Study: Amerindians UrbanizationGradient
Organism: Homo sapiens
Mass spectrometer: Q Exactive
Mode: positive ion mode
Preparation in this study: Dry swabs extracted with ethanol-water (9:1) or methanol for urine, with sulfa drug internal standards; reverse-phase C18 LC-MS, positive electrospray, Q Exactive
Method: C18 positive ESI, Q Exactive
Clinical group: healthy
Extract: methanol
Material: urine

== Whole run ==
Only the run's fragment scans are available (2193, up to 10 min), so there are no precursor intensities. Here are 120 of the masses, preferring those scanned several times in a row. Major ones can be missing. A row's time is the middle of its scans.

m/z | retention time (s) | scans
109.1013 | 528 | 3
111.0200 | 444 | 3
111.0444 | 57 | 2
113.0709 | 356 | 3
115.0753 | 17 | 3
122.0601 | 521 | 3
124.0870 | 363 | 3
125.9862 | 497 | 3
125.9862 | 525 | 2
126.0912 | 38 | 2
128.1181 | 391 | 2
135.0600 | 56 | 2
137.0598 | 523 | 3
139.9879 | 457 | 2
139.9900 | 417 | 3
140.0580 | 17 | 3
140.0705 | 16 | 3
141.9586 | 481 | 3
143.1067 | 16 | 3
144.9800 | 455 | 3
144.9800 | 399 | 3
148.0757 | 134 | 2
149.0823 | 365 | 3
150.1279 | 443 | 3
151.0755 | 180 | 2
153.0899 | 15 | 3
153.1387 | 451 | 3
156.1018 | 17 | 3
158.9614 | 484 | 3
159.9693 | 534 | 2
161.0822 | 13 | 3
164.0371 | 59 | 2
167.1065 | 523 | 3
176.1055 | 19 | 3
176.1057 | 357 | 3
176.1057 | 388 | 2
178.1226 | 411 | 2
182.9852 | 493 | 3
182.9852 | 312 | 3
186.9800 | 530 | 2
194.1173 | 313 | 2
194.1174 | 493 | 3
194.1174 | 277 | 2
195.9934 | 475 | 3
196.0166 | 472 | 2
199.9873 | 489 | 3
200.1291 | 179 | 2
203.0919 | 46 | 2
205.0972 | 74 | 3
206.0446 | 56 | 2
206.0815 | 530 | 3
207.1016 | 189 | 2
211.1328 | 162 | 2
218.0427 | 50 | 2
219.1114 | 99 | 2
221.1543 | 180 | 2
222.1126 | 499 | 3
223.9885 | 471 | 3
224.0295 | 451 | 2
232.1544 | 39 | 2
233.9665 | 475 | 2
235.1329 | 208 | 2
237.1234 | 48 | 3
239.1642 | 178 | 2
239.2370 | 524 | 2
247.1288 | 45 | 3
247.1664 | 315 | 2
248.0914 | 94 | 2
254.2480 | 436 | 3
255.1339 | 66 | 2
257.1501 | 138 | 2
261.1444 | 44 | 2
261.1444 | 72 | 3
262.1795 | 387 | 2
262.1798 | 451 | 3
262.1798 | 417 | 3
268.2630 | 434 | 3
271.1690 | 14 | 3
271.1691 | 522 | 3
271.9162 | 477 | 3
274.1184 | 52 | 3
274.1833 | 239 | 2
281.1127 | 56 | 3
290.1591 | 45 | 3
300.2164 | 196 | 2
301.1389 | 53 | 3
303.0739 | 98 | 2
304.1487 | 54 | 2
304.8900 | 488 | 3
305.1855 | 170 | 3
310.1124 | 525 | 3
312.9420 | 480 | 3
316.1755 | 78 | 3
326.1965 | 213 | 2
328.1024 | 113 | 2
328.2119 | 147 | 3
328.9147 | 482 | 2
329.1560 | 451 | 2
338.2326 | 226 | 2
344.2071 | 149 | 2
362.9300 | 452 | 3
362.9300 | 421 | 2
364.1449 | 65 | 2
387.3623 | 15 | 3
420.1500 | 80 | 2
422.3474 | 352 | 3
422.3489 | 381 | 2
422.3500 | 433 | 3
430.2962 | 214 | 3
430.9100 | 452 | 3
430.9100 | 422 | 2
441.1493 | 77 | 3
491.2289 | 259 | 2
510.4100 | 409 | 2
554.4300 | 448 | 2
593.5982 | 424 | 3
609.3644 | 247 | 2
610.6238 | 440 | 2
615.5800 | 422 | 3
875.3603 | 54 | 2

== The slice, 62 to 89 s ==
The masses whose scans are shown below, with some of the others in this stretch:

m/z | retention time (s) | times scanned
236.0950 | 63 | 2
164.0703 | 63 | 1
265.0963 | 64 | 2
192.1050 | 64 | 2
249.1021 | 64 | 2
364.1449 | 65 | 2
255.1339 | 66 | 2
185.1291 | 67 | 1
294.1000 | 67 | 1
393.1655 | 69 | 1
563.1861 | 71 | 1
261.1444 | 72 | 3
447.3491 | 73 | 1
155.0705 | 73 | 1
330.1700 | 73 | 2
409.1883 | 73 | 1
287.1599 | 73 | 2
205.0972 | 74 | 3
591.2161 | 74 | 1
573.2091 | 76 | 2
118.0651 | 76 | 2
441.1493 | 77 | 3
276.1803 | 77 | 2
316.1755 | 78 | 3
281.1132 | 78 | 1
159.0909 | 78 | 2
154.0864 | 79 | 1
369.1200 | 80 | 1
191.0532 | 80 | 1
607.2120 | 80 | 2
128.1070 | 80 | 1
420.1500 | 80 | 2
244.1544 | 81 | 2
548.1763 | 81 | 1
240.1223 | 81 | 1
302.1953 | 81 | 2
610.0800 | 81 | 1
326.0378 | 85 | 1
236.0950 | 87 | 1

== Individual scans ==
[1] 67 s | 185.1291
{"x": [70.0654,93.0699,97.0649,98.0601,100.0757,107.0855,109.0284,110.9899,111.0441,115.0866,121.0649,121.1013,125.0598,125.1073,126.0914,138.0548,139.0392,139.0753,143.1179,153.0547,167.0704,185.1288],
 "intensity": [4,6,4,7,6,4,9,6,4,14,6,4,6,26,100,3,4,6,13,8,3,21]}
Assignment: Likely formula C9H16N2O2 ([M+H]+, ion C9H17N2O2+).
Chance of each structure for C9H16N2O2 [M+H]+:
  N-[3-(2-oxopyrrolidin-1-yl)propyl]acetamide, CC(=O)NCCCN1CCCC1=O, p=0.35
  something else, p=0.65
Peak formulas, by exact mass:
  185.1288 = precursor
  143.1179 = C7H15N2O+ (C2H2O lost)
  139.0753 = C8H11O2+ (CH6N2 lost)
  126.0914 = C7H12NO+ (C2H5NO lost)
  125.1073 = C7H13N2+ (C2H4O2 lost)
  125.0598 = C7H9O2+ (C2H8N2 lost)
  121.0649 = C8H9O+
  115.0866 = C5H11N2O+ (C4H6O lost)
  111.0441 = C6H7O2+ (C3H10N2 lost)
  107.0855 = C8H11+ (CH6N2O2 lost)
  100.0757 = C5H10NO+ (C4H7NO lost)
  98.0601 = C5H8NO+ (C4H9NO lost)
  93.0699 = C7H9+ (C2H8N2O2 lost)
  70.0654 = C4H8N+

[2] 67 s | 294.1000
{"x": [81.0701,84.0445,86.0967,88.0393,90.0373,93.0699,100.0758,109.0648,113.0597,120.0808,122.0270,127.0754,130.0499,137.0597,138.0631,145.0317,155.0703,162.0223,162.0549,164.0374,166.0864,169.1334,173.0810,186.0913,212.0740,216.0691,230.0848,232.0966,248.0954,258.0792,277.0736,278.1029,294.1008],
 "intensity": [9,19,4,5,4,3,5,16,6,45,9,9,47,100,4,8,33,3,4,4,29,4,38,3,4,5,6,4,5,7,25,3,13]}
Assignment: Likely formula C11H19NO6S ([M+H]+, ion C11H20NO6S+). Class: Carboxylic acids and derivatives.
Peak formulas, by exact mass:
  294.1008 = precursor
  277.0736 = C11H17O6S+ (NH3 lost)
  258.0792 = C11H16NO4S+ (2 H2O lost)
  248.0954 = C10H18NO4S+ (CH2O2 lost)
  230.0848 = C10H16NO3S+ (CH2O2 + H2O lost)
  216.0691 = C9H14NO3S+ (C2H6O3 lost)
  173.0810 = C8H13O4+
  166.0864 = C9H12NO2+
  155.0703 = C8H11O3+
  145.0317 = C6H9O2S+
  137.0597 = C8H9O2+
  130.0499 = C5H8NO3+
  127.0754 = C7H11O2+
  122.0270 = C3H8NO2S+
  120.0808 = C8H10N+
  113.0597 = C6H9O2+
  109.0648 = C7H9O+
  100.0758 = C5H10NO+
  88.0393 = C3H6NO2+
  84.0445 = C4H6NO+
  81.0701 = C6H9+

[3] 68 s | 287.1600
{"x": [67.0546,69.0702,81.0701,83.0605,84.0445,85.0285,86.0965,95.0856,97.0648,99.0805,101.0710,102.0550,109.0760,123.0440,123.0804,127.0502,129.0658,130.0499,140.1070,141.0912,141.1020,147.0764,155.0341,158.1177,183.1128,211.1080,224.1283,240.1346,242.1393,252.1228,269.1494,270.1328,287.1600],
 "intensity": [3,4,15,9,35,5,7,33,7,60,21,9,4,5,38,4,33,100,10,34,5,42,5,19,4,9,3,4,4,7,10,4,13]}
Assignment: Likely formula C13H22N2O5 ([M+H]+, ion C13H23N2O5+). Class: Carboxylic acids and derivatives.
Peak formulas, by exact mass:
  287.1600 = precursor
  269.1494 = C13H21N2O4+ (H2O lost)
  252.1228 = C13H18NO4+ (H2O + NH3 lost)
  211.1080 = C10H15N2O3+ (C3H8O2 lost)
  158.1177 = C8H16NO2+
  155.0341 = C7H7O4+
  147.0764 = C5H11N2O3+
  141.1020 = C7H13N2O+
  141.0912 = C8H13O2+
  140.1070 = C8H14NO+
  130.0499 = C5H8NO3+
  129.0658 = C5H9N2O2+
  127.0502 = C5H7N2O2+
  123.0804 = C8H11O+
  123.0440 = C7H7O2+
  109.0760 = C6H9N2+
  102.0550 = C4H8NO2+
  101.0710 = C4H9N2O+
  99.0805 = C6H11O+
  97.0648 = C6H9O+
  95.0856 = C7H11+
  86.0965 = C5H12N+
  85.0285 = C4H5O2+
  84.0445 = C4H6NO+
  83.0605 = C4H7N2+
  81.0701 = C6H9+
  69.0702 = C5H9+

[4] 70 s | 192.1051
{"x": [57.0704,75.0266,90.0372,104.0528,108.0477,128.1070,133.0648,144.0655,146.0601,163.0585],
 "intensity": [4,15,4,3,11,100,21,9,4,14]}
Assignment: Tentative composition C8H18NO2S+.
Peak formulas, by exact mass:
  128.1070 = C7H14NO+ (CH4OS lost)
  108.0477 = C3H10NOS+ (C5H8O lost)
  90.0372 = C3H8NS+
  75.0266 = C3H7S+
  57.0704 = C4H9+

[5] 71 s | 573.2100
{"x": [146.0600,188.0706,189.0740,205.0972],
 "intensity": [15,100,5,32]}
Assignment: Ranked ion formulas (unconfirmed): C25H37N2O11S+ 0.09.

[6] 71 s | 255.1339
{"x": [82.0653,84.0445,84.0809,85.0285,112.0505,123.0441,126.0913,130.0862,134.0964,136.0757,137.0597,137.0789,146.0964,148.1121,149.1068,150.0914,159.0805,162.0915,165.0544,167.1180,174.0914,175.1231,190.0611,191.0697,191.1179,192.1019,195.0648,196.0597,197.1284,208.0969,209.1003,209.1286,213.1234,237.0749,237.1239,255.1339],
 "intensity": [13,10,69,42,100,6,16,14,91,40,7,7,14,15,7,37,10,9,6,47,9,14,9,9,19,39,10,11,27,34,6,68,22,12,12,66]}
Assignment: Tentative composition C12H19N2O4+. Class: Carboxylic acids and derivatives.
Chance of each structure for C12H18N2O4 [M+H]+:
  2-acetamido-6-(5-oxo-2H-pyrrol-1-yl)hexanoic acid, CC(=O)NC(CCCCN1CC=CC1=O)C(=O)O, p=0.08
  pyrraline, NC(CCCCn1c(C=O)ccc1CO)C(=O)O, p=0.04
  CC#CC(=O)NCCCCC(NC(C)=O)C(=O)O (in silico), p=0.04
  something else, p=0.84
Peak formulas, by exact mass:
  255.1339 = precursor
  237.1239 = C12H17N2O3+ (H2O lost)
  213.1234 = C10H17N2O3+ (C2H2O lost)
  209.1286 = C11H17N2O2+ (CH2O2 lost)
  208.0969 = C11H14NO3+ (CH5NO lost)
  197.1284 = C10H17N2O2+ (C2H2O2 lost)
  196.0597 = C9H10NO4+ (C3H9N lost)
  195.0648 = C10H11O4+ (C2H8N2 lost)
  192.1019 = C11H14NO2+ (CH5NO2 lost)
  191.1179 = C11H15N2O+ (CH2O2 + H2O lost)
  191.0697 = C11H11O3+
  175.1231 = C11H15N2+ (CH4O4 lost)
  174.0914 = C11H12NO+
  167.1180 = C9H15N2O+ (C3H4O3 lost)
  165.0544 = C9H9O3+ (C3H10N2O lost)
  162.0915 = C10H12NO+ (C2H7NO3 lost)
  159.0805 = C11H11O+
  150.0914 = C9H12NO+
  149.1068 = C9H13N2+
  148.1121 = C10H14N+
  146.0964 = C10H12N+
  137.0597 = C8H9O2+
  136.0757 = C8H10NO+
  134.0964 = C9H12N+
  130.0862 = C6H12NO2+
  126.0913 = C7H12NO+
  123.0441 = C7H7O2+
  85.0285 = C4H5O2+
  84.0809 = C5H10N+
  84.0445 = C4H6NO+
  82.0653 = C5H8N+

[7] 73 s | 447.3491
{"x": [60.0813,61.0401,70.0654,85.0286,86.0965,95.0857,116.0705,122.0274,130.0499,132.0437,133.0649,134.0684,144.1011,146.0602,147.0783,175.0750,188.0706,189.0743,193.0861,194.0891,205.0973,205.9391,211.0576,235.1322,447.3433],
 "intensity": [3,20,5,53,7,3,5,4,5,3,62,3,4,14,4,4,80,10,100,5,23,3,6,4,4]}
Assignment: Tentative composition C28H47O4+. This scan alone may not settle the call.
Peak formulas, by exact mass:
  447.3433 = precursor
  193.0861 = C11H13O3+
  133.0649 = C9H9O+
  85.0286 = C4H5O2+

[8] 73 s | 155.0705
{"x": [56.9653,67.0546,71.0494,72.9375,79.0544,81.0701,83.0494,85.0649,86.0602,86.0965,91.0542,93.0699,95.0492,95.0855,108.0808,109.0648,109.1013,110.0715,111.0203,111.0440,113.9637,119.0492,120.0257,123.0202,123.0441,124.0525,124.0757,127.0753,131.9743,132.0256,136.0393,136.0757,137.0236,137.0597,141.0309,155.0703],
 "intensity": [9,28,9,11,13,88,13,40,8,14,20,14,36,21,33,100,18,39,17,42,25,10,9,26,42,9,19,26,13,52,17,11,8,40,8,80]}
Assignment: Mass differences fit H2O to 137.0597, CH4O to 123.0441, CH2O2 to 109.0648, C2H2O3 to 81.0701. Fragments with one fitting formula: 95.0855 C7H11+, 93.0699 C7H9+, 91.0542 C7H7+, 86.0602 C4H8NO+, 85.0649 C5H9O+, 83.0494 C5H7O+, 81.0701 C6H9+, 79.0544 C6H7+, 71.0494 C4H7O+, 67.0546 C5H7+.

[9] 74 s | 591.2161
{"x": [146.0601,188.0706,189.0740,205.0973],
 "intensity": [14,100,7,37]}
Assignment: Tentative composition C28H35N2O12+.
Peak formulas, by exact mass:
  205.0973 = C11H13N2O2+
  188.0706 = C11H10NO2+
  146.0601 = C9H8NO+

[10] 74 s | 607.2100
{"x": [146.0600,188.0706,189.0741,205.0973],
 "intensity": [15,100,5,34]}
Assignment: Ranked ion formulas (unconfirmed): C23H35N4O15+ 0.20.

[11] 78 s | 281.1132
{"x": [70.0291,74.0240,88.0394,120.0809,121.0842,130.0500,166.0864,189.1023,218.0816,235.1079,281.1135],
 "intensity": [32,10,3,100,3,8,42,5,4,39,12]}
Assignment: [M+H]+ of C13H16N2O5; best candidate, uncertain: beta-aspartyl-phenylalanine, NC(CC(=O)NC(Cc1ccccc1)C(=O)O)C(=O)O.
Chance of each structure for C13H16N2O5 [M+H]+:
  beta-aspartyl-phenylalanine, NC(CC(=O)NC(Cc1ccccc1)C(=O)O)C(=O)O, p=0.62
  Asp-Phe, NC(CC(=O)O)C(=O)NC(Cc1ccccc1)C(=O)O, p=0.05
  something else, p=0.33
Peak formulas, by exact mass:
  281.1135 = precursor
  235.1079 = C12H15N2O3+ (CH2O2 lost)
  189.1023 = C11H13N2O+ (C2H4O4 lost)
  166.0864 = C9H12NO2+
  130.0500 = C5H8NO3+
  120.0809 = C8H10N+
  74.0240 = C2H4NO2+
  70.0291 = C3H4NO+

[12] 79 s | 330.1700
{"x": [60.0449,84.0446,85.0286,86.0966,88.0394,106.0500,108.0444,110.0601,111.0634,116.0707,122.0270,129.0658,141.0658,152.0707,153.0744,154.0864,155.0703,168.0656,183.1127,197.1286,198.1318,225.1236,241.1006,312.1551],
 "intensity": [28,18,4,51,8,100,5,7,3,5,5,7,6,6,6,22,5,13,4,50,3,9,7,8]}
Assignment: Fragments with one fitting formula: 154.0864 C8H12NO2+, 141.0658 C6H9N2O2+, 129.0658 C5H9N2O2+, 116.0707 C5H10NO2+, 106.0500 C3H8NO3+, 88.0394 C3H6NO2+, 86.0966 C5H12N+, 84.0446 C4H6NO+, 60.0449 C2H6NO+.

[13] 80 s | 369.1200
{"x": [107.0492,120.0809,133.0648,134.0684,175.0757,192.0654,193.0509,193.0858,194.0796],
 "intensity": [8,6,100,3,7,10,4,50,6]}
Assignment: Composition C17H21O9+; not identified further.
Chance of each structure:
  5-(3'-hydroxyphenyl)-gamma-valerolactone-3'-O-glucuronide, O=C1CCC(Cc2cccc(OC3OC(C(=O)O)C(O)C(O)C3O)c2)O1 as [M+H]+, p=0.09
  5-(4'-hydroxyphenyl)-gamma-valerolactone 4'-glucuronide, O=C1CCC(Cc2ccc(OC3OC(C(=O)O)C(O)C(O)C3O)cc2)O1 as [M+H]+, p=0.08
  O=C(CCC(O)Cc1cccc(O)c1)OC1OC(C(=O)O)C(O)C(O)C1O as [M+H-H2O]+, p=0.04
  something else, p=0.79
Peak formulas, by exact mass:
  193.0858 = C11H13O3+
  175.0757 = C11H11O2+
  133.0648 = C9H9O+
  107.0492 = C7H7O+

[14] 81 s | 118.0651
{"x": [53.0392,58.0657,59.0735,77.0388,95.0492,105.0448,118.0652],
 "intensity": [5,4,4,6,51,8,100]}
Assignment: Tentative composition C8H8N+.

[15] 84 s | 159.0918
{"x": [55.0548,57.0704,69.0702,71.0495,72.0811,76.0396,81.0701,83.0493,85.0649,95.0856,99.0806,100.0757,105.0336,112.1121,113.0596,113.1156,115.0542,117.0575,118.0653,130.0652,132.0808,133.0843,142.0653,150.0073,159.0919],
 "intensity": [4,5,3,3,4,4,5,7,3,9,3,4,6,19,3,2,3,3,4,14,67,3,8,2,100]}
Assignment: Likely formula C10H10N2 ([M+H]+, ion C10H11N2+).
Chance of each structure for C10H10N2 [M+H]+:
  1,2,3,4-tetrahydropyrrolo[2,3-b]indole, c1ccc2c3c([nH]c2c1)NCC3, p=0.38
  3-(aziridin-2-yl)-1H-indole, c1ccc2c(C3CN3)c[nH]c2c1, p=0.05
  2-(1H-indol-3-yl)ethanimine, N=CCc1c[nH]c2ccccc12, p=0.03
  something else, p=0.54
Peak formulas, by exact mass:
  159.0919 = precursor
  142.0653 = C10H8N+ (NH3 lost)
  132.0808 = C9H10N+ (HCN lost)
  130.0652 = C9H8N+ (CH3N lost)
  118.0653 = C8H8N+ (C2H3N lost)
  115.0542 = C9H7+ (CH4N2 lost)
  81.0701 = C6H9+ (C4H2N2 lost)
  55.0548 = C4H7+

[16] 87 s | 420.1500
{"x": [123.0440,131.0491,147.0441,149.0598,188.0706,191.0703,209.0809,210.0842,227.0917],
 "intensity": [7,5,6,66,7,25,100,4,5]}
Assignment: Likely formula C17H22O11 ([M+NH4]+, ion C17H26NO11+).
Chance of each structure for C17H22O11 [M+NH4]+:
  O=C(CCC(O)Cc1ccc(O)c(O)c1)OC1OC(C(=O)O)C(O)C(O)C1O, p=0.18
  O=C(CCC(O)Cc1cc(O)cc(O)c1)OC1OC(C(=O)O)C(O)C(O)C1O, p=0.04
  something else, p=0.78
Peak formulas, by exact mass:
  227.0917 = C11H15O5+
  209.0809 = C11H13O4+
  191.0703 = C11H11O3+
  188.0706 = C11H10NO2+
  149.0598 = C9H9O2+
  147.0441 = C9H7O2+
  131.0491 = C9H7O+
  123.0440 = C7H7O2+

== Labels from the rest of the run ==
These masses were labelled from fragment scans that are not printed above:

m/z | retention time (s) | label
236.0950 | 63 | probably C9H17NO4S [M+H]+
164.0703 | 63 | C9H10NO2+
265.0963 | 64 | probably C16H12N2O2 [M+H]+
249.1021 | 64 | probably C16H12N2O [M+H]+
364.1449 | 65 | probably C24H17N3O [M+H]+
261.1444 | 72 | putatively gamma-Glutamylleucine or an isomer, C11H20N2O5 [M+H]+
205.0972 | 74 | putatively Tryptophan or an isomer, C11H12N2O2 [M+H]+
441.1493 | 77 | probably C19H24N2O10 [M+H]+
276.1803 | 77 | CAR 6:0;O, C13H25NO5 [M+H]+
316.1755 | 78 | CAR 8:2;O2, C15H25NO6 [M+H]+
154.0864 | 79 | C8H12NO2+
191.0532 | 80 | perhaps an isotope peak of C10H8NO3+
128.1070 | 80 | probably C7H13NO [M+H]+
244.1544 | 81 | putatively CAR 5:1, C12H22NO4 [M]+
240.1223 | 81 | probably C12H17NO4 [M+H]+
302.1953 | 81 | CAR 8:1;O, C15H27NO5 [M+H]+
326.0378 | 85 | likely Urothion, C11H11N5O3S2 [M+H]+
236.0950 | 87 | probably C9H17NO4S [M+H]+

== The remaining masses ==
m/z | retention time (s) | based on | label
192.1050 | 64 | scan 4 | tentatively C8H18NO2S+
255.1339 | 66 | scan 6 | tentatively C12H19N2O4+
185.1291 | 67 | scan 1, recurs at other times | probably C9H16N2O2 [M+H]+ (perhaps background, or a peak's tail)
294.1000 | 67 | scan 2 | probably C11H19NO6S [M+H]+
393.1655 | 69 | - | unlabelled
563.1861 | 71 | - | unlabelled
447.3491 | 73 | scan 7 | tentatively C28H47O4+
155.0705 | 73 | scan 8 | unlabelled
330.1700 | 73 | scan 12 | unlabelled
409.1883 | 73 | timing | probably [2M+H]+ of the molecule that gives 205.0972 (putatively Tryptophan or an isomer)
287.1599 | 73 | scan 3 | probably C13H22N2O5 [M+H]+
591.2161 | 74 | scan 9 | tentatively C28H35N2O12+
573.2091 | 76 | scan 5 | unlabelled
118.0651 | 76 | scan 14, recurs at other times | tentatively C8H8N+ (perhaps background, or a peak's tail)
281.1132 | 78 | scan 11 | tentatively beta-aspartyl-phenylalanine, C13H16N2O5 [M+H]+
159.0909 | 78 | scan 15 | probably C10H10N2 [M+H]+
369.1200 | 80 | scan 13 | C17H21O9+
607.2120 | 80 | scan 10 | unlabelled
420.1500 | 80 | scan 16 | probably C17H22O11 [M+NH4]+
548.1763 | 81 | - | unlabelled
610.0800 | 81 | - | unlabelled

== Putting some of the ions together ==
- At 74 s, 2 masses probably come from one molecule, putatively Tryptophan or an isomer (C11H12N2O2): 205.0972 [M+H]+ and 409.1883 [2M+H]+.